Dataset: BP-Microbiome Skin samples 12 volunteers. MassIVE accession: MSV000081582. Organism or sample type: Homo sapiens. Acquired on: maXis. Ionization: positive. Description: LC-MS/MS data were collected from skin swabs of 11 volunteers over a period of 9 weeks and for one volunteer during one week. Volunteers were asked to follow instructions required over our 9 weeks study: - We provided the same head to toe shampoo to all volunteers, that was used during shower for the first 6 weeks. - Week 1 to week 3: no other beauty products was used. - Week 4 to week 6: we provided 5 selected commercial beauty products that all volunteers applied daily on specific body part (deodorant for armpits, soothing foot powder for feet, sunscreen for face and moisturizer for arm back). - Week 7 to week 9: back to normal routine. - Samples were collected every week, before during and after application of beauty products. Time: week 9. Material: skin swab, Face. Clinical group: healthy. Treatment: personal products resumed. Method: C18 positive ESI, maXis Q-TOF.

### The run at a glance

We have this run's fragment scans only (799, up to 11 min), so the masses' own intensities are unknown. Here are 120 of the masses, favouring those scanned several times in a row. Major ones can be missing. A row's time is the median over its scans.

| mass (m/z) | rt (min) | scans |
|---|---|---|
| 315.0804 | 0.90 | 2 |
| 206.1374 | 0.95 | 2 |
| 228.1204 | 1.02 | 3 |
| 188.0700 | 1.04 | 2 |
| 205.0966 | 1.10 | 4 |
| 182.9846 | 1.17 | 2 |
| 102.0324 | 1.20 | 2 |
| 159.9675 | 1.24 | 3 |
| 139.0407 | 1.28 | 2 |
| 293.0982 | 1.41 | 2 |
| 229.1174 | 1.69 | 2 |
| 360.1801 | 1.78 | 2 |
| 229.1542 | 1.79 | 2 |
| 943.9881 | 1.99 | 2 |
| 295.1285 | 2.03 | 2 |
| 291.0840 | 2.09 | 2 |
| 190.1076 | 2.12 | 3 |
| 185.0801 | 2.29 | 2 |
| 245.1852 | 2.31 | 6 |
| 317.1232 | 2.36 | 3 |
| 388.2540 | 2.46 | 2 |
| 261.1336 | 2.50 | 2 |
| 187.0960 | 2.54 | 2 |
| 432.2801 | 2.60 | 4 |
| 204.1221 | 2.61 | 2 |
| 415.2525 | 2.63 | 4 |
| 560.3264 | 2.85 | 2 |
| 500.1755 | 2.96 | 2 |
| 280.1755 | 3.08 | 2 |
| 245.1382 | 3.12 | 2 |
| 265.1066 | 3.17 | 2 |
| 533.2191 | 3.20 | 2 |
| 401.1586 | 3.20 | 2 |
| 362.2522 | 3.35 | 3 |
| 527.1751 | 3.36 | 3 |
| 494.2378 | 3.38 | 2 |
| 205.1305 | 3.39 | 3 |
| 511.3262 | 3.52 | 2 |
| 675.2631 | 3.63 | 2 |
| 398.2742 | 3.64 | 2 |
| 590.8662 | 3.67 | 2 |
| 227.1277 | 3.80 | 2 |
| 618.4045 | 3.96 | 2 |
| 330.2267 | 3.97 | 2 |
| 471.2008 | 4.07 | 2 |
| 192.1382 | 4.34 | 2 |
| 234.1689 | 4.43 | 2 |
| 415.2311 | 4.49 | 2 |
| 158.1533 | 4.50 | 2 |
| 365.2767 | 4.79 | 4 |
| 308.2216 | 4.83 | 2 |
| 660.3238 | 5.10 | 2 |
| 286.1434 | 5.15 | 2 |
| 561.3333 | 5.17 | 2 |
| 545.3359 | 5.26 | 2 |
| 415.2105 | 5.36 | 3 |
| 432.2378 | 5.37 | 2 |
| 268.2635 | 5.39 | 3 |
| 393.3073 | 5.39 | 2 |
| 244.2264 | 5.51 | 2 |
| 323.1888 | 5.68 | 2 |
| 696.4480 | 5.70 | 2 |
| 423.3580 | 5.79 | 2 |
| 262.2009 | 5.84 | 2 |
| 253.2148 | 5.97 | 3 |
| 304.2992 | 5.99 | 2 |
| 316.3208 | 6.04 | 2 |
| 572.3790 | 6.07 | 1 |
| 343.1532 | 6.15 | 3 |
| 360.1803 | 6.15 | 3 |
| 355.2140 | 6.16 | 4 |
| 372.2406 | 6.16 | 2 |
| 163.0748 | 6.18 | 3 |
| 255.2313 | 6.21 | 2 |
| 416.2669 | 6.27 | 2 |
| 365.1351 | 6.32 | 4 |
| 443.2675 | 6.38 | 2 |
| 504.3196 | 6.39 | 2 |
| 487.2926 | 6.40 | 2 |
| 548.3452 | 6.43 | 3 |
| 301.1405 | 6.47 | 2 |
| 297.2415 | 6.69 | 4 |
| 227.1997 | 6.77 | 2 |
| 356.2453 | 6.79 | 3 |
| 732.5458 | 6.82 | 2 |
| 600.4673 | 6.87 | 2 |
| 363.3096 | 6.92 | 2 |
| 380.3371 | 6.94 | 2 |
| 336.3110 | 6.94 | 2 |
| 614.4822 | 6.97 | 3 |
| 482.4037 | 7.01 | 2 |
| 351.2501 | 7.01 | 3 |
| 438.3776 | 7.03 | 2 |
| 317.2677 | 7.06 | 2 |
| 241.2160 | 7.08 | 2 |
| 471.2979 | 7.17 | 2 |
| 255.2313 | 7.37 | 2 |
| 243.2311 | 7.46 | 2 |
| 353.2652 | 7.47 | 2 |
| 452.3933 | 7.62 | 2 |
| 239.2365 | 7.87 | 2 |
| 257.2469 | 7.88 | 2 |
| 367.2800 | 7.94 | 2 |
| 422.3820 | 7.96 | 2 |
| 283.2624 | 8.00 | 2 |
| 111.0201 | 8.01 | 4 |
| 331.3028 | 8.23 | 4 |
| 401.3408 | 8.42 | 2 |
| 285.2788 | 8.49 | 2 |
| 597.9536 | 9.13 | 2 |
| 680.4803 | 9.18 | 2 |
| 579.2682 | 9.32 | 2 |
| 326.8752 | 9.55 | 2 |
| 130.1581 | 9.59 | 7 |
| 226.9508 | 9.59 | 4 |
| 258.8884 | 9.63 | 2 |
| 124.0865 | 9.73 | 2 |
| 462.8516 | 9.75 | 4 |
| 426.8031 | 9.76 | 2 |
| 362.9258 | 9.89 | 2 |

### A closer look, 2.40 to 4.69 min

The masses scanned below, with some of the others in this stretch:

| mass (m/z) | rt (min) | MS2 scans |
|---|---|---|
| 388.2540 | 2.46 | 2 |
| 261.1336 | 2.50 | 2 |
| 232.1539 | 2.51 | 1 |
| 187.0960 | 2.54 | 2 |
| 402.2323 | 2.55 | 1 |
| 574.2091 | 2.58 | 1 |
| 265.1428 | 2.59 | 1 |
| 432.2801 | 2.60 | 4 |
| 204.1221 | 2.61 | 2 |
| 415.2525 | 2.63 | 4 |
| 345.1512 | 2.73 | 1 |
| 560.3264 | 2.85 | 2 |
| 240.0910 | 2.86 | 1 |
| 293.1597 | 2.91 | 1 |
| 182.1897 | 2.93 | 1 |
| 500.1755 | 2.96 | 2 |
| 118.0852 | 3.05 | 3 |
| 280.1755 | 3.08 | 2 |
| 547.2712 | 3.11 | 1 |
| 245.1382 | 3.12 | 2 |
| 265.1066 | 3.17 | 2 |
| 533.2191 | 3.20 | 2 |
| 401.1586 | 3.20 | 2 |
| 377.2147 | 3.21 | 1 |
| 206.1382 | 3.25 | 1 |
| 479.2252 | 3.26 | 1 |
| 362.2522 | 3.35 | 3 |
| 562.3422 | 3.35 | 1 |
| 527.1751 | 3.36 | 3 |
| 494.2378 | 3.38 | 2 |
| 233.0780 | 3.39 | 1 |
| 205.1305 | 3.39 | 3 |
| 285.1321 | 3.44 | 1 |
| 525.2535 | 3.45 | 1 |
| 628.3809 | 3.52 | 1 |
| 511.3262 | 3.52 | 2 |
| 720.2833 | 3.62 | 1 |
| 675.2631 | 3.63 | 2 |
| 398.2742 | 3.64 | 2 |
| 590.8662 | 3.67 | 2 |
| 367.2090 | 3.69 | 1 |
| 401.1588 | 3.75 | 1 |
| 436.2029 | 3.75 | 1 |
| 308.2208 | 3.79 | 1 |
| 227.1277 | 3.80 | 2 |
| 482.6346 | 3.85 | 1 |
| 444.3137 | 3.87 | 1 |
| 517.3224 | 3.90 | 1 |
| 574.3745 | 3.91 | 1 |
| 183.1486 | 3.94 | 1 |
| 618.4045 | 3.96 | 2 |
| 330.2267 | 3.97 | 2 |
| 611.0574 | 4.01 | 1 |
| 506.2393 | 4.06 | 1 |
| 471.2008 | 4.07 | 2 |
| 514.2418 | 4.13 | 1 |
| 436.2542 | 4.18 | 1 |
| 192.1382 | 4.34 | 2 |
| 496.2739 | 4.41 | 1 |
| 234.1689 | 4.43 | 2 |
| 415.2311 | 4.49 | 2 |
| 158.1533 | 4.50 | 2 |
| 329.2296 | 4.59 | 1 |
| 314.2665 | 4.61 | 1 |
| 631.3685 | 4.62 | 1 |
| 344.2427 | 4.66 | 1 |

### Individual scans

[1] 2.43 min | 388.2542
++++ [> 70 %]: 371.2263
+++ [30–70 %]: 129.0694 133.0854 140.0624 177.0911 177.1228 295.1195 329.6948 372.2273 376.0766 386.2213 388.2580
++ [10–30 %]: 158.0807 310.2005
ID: Tentative composition C16H38NO9+. This scan alone may not settle the call. Some main peaks are unassigned, so the spectrum may be mixed.

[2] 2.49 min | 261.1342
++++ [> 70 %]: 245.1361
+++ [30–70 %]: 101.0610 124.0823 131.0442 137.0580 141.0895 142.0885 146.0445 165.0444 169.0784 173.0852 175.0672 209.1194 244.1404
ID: Small ions: 101.0610 C5H9O2+.

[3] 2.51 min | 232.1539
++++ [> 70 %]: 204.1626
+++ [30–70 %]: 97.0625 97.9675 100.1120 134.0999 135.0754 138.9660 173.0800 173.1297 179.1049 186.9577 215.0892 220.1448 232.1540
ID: Tentative composition C11H22NO4+. The call may need more than this one scan. Some main peaks are unassigned, so the spectrum may be mixed.

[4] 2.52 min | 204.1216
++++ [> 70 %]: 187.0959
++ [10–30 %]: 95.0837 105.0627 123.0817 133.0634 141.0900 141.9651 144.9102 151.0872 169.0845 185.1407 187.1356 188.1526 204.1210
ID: Ion C9H18NO4+, likely [M+NH4]+ of C9H14O4; structure open. This scan alone may not settle the call. Estimated probability 0.91.
Peak assignments: 204.1210: precursor | 187.0959: C9H15O4+ (loss of NH3) | 169.0845: C9H13O3+ (loss of H2O + NH3) | 141.0900: C8H13O2+ (loss of CH5NO2) | 133.0634: C9H9O+ | 123.0817: C8H11O+
Possible structures for C9H14O4 [M+NH4]+ (probability): 5-(2-Methylpropyl)tetrahydro-2-oxo-3-furancarboxylic acid, CC(C)CC1CC(C(=O)O)C(=O)O1 (0.11) | 5-Butyltetrahydro-2-oxo-3-furancarboxylic acid, CCCCC1CC(C(=O)O)C(=O)O1 (0.04) | 3-(Carboxymethyl)-2,2-dimethylcyclobutanecarboxylic acid, CC1(C)C(CC(=O)O)CC1C(=O)O (0.03) | 4-butyl-5-oxooxolane-2-carboxylic acid, CCCCC1CC(C(=O)O)OC1=O (0.03) | not listed (0.79)

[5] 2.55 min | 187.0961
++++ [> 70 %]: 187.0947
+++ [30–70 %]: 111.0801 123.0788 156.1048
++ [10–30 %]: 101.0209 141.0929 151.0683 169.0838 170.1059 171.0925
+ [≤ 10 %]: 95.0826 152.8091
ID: Appears at about the same time as scan 4, and together they fit one molecule, C9H14O4, as [M+NH4]+ there and [M+H]+ here. That would make the ion C9H15O4+.

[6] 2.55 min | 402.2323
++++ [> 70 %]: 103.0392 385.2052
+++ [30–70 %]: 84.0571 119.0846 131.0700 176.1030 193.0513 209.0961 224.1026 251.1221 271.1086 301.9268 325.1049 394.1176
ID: Mass differences fit NH3 to 385.2052. Small ions: 103.0392 C4H7O3+.

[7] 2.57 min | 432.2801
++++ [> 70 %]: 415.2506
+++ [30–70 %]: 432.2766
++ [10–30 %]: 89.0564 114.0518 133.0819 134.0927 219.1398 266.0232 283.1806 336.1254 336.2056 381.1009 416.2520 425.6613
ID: Ion formula C18H42NO10+; adduct and structure open. This scan alone may not settle the call.

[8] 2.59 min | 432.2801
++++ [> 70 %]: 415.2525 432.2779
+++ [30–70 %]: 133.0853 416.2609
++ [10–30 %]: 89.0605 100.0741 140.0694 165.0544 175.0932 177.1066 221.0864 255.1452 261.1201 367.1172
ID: Tentative composition C18H42NO10+. This ion alone may not settle the call. Estimated probability 0.52.
Peak assignments: 432.2779: precursor | 415.2525: C18H39O10+ (loss of NH3) | 255.1452: C10H23O7+ | 165.0544: C9H9O3+ | 133.0853: C6H13O3+ | 89.0605: C4H9O2+

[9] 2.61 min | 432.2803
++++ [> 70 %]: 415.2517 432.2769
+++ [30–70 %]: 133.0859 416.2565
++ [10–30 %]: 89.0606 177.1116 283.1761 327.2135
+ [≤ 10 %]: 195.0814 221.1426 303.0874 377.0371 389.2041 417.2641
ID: Tentative composition C18H42NO10+. This ion alone may not settle the call. Estimated probability 0.83.
Peak assignments: 432.2769: precursor | 415.2517: C18H39O10+ (loss of NH3) | 283.1761: C12H27O7+ | 195.0814: C14H11O+ | 177.1116: C8H17O4+ | 133.0859: C6H13O3+ | 89.0606: C4H9O2+

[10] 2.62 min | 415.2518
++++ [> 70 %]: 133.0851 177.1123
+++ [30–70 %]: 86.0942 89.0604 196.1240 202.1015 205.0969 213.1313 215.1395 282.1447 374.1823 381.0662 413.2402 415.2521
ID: Ion formula C18H39O10+; adduct and structure open. This scan alone may not settle the call. Some main peaks are unassigned, so the spectrum may be mixed.

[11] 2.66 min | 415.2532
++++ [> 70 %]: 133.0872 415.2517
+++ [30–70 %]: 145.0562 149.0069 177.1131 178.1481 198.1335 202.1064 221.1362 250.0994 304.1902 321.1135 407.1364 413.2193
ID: Ion formula C18H39O10+; adduct and structure open. This scan alone may not settle the call. Some main peaks are unassigned, so the spectrum may be mixed.

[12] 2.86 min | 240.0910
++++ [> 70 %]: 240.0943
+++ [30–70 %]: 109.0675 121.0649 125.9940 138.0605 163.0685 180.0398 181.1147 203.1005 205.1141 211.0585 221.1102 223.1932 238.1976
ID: Unassigned.

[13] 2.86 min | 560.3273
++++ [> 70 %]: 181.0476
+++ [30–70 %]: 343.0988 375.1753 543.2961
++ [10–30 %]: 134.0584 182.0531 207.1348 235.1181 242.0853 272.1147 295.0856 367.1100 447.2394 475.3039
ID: Ion formula C24H50NO13+; adduct and structure open. This scan alone may not settle the call.

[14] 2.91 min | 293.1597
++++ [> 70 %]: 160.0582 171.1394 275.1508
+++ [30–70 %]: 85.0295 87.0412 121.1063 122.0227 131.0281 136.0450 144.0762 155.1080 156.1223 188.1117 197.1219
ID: Small ions: 85.0295 C4H5O2+.

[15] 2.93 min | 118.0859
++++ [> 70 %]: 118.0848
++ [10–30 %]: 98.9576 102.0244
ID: Ion formula C5H12NO2+; adduct and structure open.

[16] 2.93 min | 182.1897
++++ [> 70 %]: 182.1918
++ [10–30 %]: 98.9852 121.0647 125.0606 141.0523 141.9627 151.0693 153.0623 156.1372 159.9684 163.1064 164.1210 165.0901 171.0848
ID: Tentative composition C12H24N+. This scan alone may not settle the call. Some main peaks are unassigned, so the spectrum may be mixed.

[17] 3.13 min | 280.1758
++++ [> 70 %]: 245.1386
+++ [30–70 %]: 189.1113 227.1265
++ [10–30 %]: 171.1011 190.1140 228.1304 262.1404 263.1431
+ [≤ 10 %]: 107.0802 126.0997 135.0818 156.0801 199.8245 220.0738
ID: A weak lead: MG 9:1;O2, C12H22O6, [M+NH4]+. Estimated probability 0.50.
Peak assignments: 245.1386: C12H21O5+ (loss of H2O + NH3) | 227.1265: C12H19O4+ (loss of 2 H2O + NH3) | 189.1113: C9H17O4+ (loss of C3H9NO2) | 171.1011: C9H15O3+ | 135.0818: C9H11O+

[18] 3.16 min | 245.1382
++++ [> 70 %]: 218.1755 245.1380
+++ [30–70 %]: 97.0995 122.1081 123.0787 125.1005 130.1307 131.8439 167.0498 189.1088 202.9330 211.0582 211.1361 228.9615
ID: Tentative composition C12H21O5+. This scan alone may not settle the call. Some main peaks are unassigned, so the spectrum may be mixed.

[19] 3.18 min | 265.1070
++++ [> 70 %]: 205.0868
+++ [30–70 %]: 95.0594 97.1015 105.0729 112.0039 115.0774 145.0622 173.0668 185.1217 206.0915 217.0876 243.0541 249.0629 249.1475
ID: Tentative composition C14H17O5+. Some main peaks are unassigned, so the spectrum may be mixed.

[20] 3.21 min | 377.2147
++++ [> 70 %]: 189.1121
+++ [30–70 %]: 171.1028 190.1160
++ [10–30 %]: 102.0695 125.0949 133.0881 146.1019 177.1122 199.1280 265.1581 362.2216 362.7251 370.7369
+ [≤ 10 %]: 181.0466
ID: Tentative composition C18H33O8+. This ion alone may not settle the call. Estimated probability 0.83.
Peak assignments: 189.1121: C9H17O4+ | 177.1122: C8H17O4+ | 171.1028: C9H15O3+ | 125.0949: C8H13O+

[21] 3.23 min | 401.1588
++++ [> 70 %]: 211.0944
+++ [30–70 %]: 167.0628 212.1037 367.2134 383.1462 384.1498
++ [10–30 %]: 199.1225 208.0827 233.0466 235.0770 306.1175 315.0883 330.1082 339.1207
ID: Tentative composition C22H25O7+. This scan alone may not settle the call. Some main peaks are unassigned, so the spectrum may be mixed.

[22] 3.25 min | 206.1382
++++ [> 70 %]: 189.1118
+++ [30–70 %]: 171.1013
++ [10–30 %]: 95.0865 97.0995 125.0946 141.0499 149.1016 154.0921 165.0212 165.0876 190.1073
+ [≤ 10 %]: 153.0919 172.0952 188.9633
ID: Tentatively Azelaic acid, O=C(O)CCCCCCCC(=O)O (C9H16O4, [M+NH4]+). Estimated probability 0.65.
Peak assignments: 190.1073: C8H16NO4+ (loss of CH4) | 189.1118: C9H17O4+ (loss of NH3) | 172.0952: C8H14NO3+ | 171.1013: C9H15O3+ (loss of H2O + NH3) | 153.0919: C9H13O2+ (loss of 2 H2O + NH3) | 125.0946: C8H13O+ | 95.0865: C7H11+
Possible structures for C9H16O4 [M+NH4]+ (probability): Azelaic acid, O=C(O)CCCCCCCC(=O)O (0.65) | Nonate, CCCCCC(CC(=O)O)C(=O)O (0.05) | not listed (0.30)

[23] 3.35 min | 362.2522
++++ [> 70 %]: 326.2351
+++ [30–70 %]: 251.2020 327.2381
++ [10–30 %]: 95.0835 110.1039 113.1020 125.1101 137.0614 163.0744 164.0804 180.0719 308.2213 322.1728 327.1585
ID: Tentative composition C18H36NO6+. This scan alone may not settle the call. Some main peaks are unassigned, so the spectrum may be mixed.

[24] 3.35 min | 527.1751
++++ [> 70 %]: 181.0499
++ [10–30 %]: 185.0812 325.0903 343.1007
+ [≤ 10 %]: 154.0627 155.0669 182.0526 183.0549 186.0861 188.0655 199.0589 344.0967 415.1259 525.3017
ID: Tentatively COc1cc(C(=O)OCC2OC(Oc3cc(OC)c(OC)c(OC)c3)C(O)C(O)C2O)cc(OC)c1O or a related isomer (C24H30O13, [M+H]+). Estimated probability 0.52.
Peak assignments: 343.1007: C15H19O9+ | 325.0903: C15H17O8+ | 199.0589: C9H11O5+ | 185.0812: C9H13O4+ | 181.0499: C9H9O4+
Possible structures for C24H30O13 [M+H]+ (probability): COc1cc(C(=O)OCC2OC(Oc3cc(OC)c(OC)c(OC)c3)C(O)C(O)C2O)cc(OC)c1O (0.12) | COc1cc(OC)c(OC2OC(COC(=O)c3cc(OC)c(O)c(OC)c3)C(O)C(O)C2O)c(OC)c1 (in silico) (0.04) | not listed (0.84)

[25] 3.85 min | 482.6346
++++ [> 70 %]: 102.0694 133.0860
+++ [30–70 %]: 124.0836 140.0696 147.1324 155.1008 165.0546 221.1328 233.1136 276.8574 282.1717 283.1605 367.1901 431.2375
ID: No annotation.

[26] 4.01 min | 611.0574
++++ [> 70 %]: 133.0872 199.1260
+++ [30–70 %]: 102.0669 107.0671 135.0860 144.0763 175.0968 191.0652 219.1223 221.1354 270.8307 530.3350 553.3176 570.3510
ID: Tentative composition C25H23BrF3N4O4S+.

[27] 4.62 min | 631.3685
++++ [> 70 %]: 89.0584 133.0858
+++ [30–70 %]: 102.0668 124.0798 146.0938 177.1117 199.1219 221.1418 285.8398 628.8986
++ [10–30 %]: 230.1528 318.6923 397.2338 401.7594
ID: Small ions: 89.0584 C4H9O2+.

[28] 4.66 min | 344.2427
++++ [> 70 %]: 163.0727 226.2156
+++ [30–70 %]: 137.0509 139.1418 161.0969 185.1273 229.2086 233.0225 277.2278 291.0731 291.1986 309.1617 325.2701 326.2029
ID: Tentative composition C18H34NO5+. This scan alone may not settle the call. Some main peaks are unassigned, so the spectrum may be mixed.

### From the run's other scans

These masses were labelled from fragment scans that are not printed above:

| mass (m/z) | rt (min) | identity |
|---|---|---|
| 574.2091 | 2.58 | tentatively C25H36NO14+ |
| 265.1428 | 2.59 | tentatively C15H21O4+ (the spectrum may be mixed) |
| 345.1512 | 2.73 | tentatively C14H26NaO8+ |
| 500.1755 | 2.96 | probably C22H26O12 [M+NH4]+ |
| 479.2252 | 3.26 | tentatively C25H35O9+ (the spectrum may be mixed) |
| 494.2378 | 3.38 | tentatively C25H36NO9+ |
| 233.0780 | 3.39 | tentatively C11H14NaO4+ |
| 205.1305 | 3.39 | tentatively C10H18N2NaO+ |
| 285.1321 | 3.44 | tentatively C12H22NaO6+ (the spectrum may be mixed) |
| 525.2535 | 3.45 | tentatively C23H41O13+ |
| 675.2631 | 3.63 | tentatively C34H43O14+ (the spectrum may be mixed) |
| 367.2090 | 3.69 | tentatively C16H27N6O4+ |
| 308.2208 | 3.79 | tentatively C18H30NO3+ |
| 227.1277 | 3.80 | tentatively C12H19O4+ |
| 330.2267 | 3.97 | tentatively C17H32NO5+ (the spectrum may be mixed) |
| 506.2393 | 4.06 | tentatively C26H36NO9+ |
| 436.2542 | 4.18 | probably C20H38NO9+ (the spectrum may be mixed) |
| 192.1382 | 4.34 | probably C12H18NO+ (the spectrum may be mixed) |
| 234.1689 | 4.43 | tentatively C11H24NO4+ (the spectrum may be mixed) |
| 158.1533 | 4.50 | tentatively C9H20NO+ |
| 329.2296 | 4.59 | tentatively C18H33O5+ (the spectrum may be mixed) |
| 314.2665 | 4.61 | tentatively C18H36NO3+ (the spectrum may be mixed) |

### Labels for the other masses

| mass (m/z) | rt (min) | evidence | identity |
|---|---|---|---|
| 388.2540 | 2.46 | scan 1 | tentatively C16H38NO9+ (the spectrum may be mixed) |
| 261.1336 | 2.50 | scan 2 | no label |
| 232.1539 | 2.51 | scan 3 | tentatively C11H22NO4+ (the spectrum may be mixed) |
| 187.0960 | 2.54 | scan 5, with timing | probably [M+H]+ of the molecule that gives 204.1221 (C9H14O4) |
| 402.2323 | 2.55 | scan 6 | no label |
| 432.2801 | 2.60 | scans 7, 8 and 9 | probably C18H42NO10+ |
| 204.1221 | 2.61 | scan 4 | probably C9H14O4 [M+NH4]+ |
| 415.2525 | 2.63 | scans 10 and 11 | probably C18H39O10+ (the spectrum may be mixed) |
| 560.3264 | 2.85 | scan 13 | probably C24H50NO13+ |
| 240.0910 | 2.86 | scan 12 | no label |
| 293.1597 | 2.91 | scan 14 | no label |
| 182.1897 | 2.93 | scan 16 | tentatively C12H24N+ (the spectrum may be mixed) |
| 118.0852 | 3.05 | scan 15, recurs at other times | probably C5H12NO2+ (perhaps background, or a peak's tail) |
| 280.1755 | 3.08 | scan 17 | tentatively MG 9:1;O2, C12H22O6 [M+NH4]+ |
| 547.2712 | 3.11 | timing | probably [2M+Na]+ of the molecule that gives 280.1755 (tentatively MG 9:1;O2) |
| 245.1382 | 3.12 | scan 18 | tentatively C12H21O5+ (the spectrum may be mixed) |
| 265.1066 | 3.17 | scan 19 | tentatively C14H17O5+ (the spectrum may be mixed) |
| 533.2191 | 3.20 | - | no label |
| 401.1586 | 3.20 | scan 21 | tentatively C22H25O7+ (the spectrum may be mixed) |
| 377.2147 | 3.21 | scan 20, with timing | probably [2M+H]+ of the molecule that gives 206.1382 (tentatively Azelaic acid) |
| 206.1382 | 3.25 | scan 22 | tentatively Azelaic acid, C9H16O4 [M+NH4]+ |
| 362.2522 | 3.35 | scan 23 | tentatively C18H36NO6+ (the spectrum may be mixed) |
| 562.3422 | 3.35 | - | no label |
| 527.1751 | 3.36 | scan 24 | tentatively COc1cc(C(=O)OCC2OC(Oc3cc(OC)c(OC)c(OC)c3)C(O)C(O)C2O)cc(OC)c1O or an isomer, C24H30O13 [M+H]+ |
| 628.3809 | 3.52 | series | probably an ethoxylated polymer, one of a series with steps of C2H4O |
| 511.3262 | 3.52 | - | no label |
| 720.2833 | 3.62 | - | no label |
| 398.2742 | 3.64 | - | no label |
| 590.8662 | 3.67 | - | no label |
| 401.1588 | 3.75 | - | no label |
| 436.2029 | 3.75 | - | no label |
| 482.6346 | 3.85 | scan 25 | no label |
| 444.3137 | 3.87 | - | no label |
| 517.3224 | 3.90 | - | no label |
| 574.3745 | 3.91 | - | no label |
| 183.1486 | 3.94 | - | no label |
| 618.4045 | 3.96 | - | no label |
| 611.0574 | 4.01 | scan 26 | tentatively C25H23BrF3N4O4S+ |
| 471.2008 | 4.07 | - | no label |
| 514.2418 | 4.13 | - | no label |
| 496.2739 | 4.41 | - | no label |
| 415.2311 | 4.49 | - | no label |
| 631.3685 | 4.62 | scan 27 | no label |
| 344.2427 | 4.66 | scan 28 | tentatively C18H34NO5+ (the spectrum may be mixed) |

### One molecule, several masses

- At 2.61 min, 2 masses probably come from one molecule, C9H14O4: 204.1221 [M+NH4]+ and 187.0960 [M+H]+.
- At 3.08 min, 2 masses probably come from one molecule, tentatively MG 9:1;O2 (C12H22O6): 280.1755 [M+NH4]+ and 547.2712 [2M+Na]+.
- At 3.25 min, 2 masses probably come from one molecule, tentatively Azelaic acid (C9H16O4): 206.1382 [M+NH4]+ and 377.2147 [2M+H]+.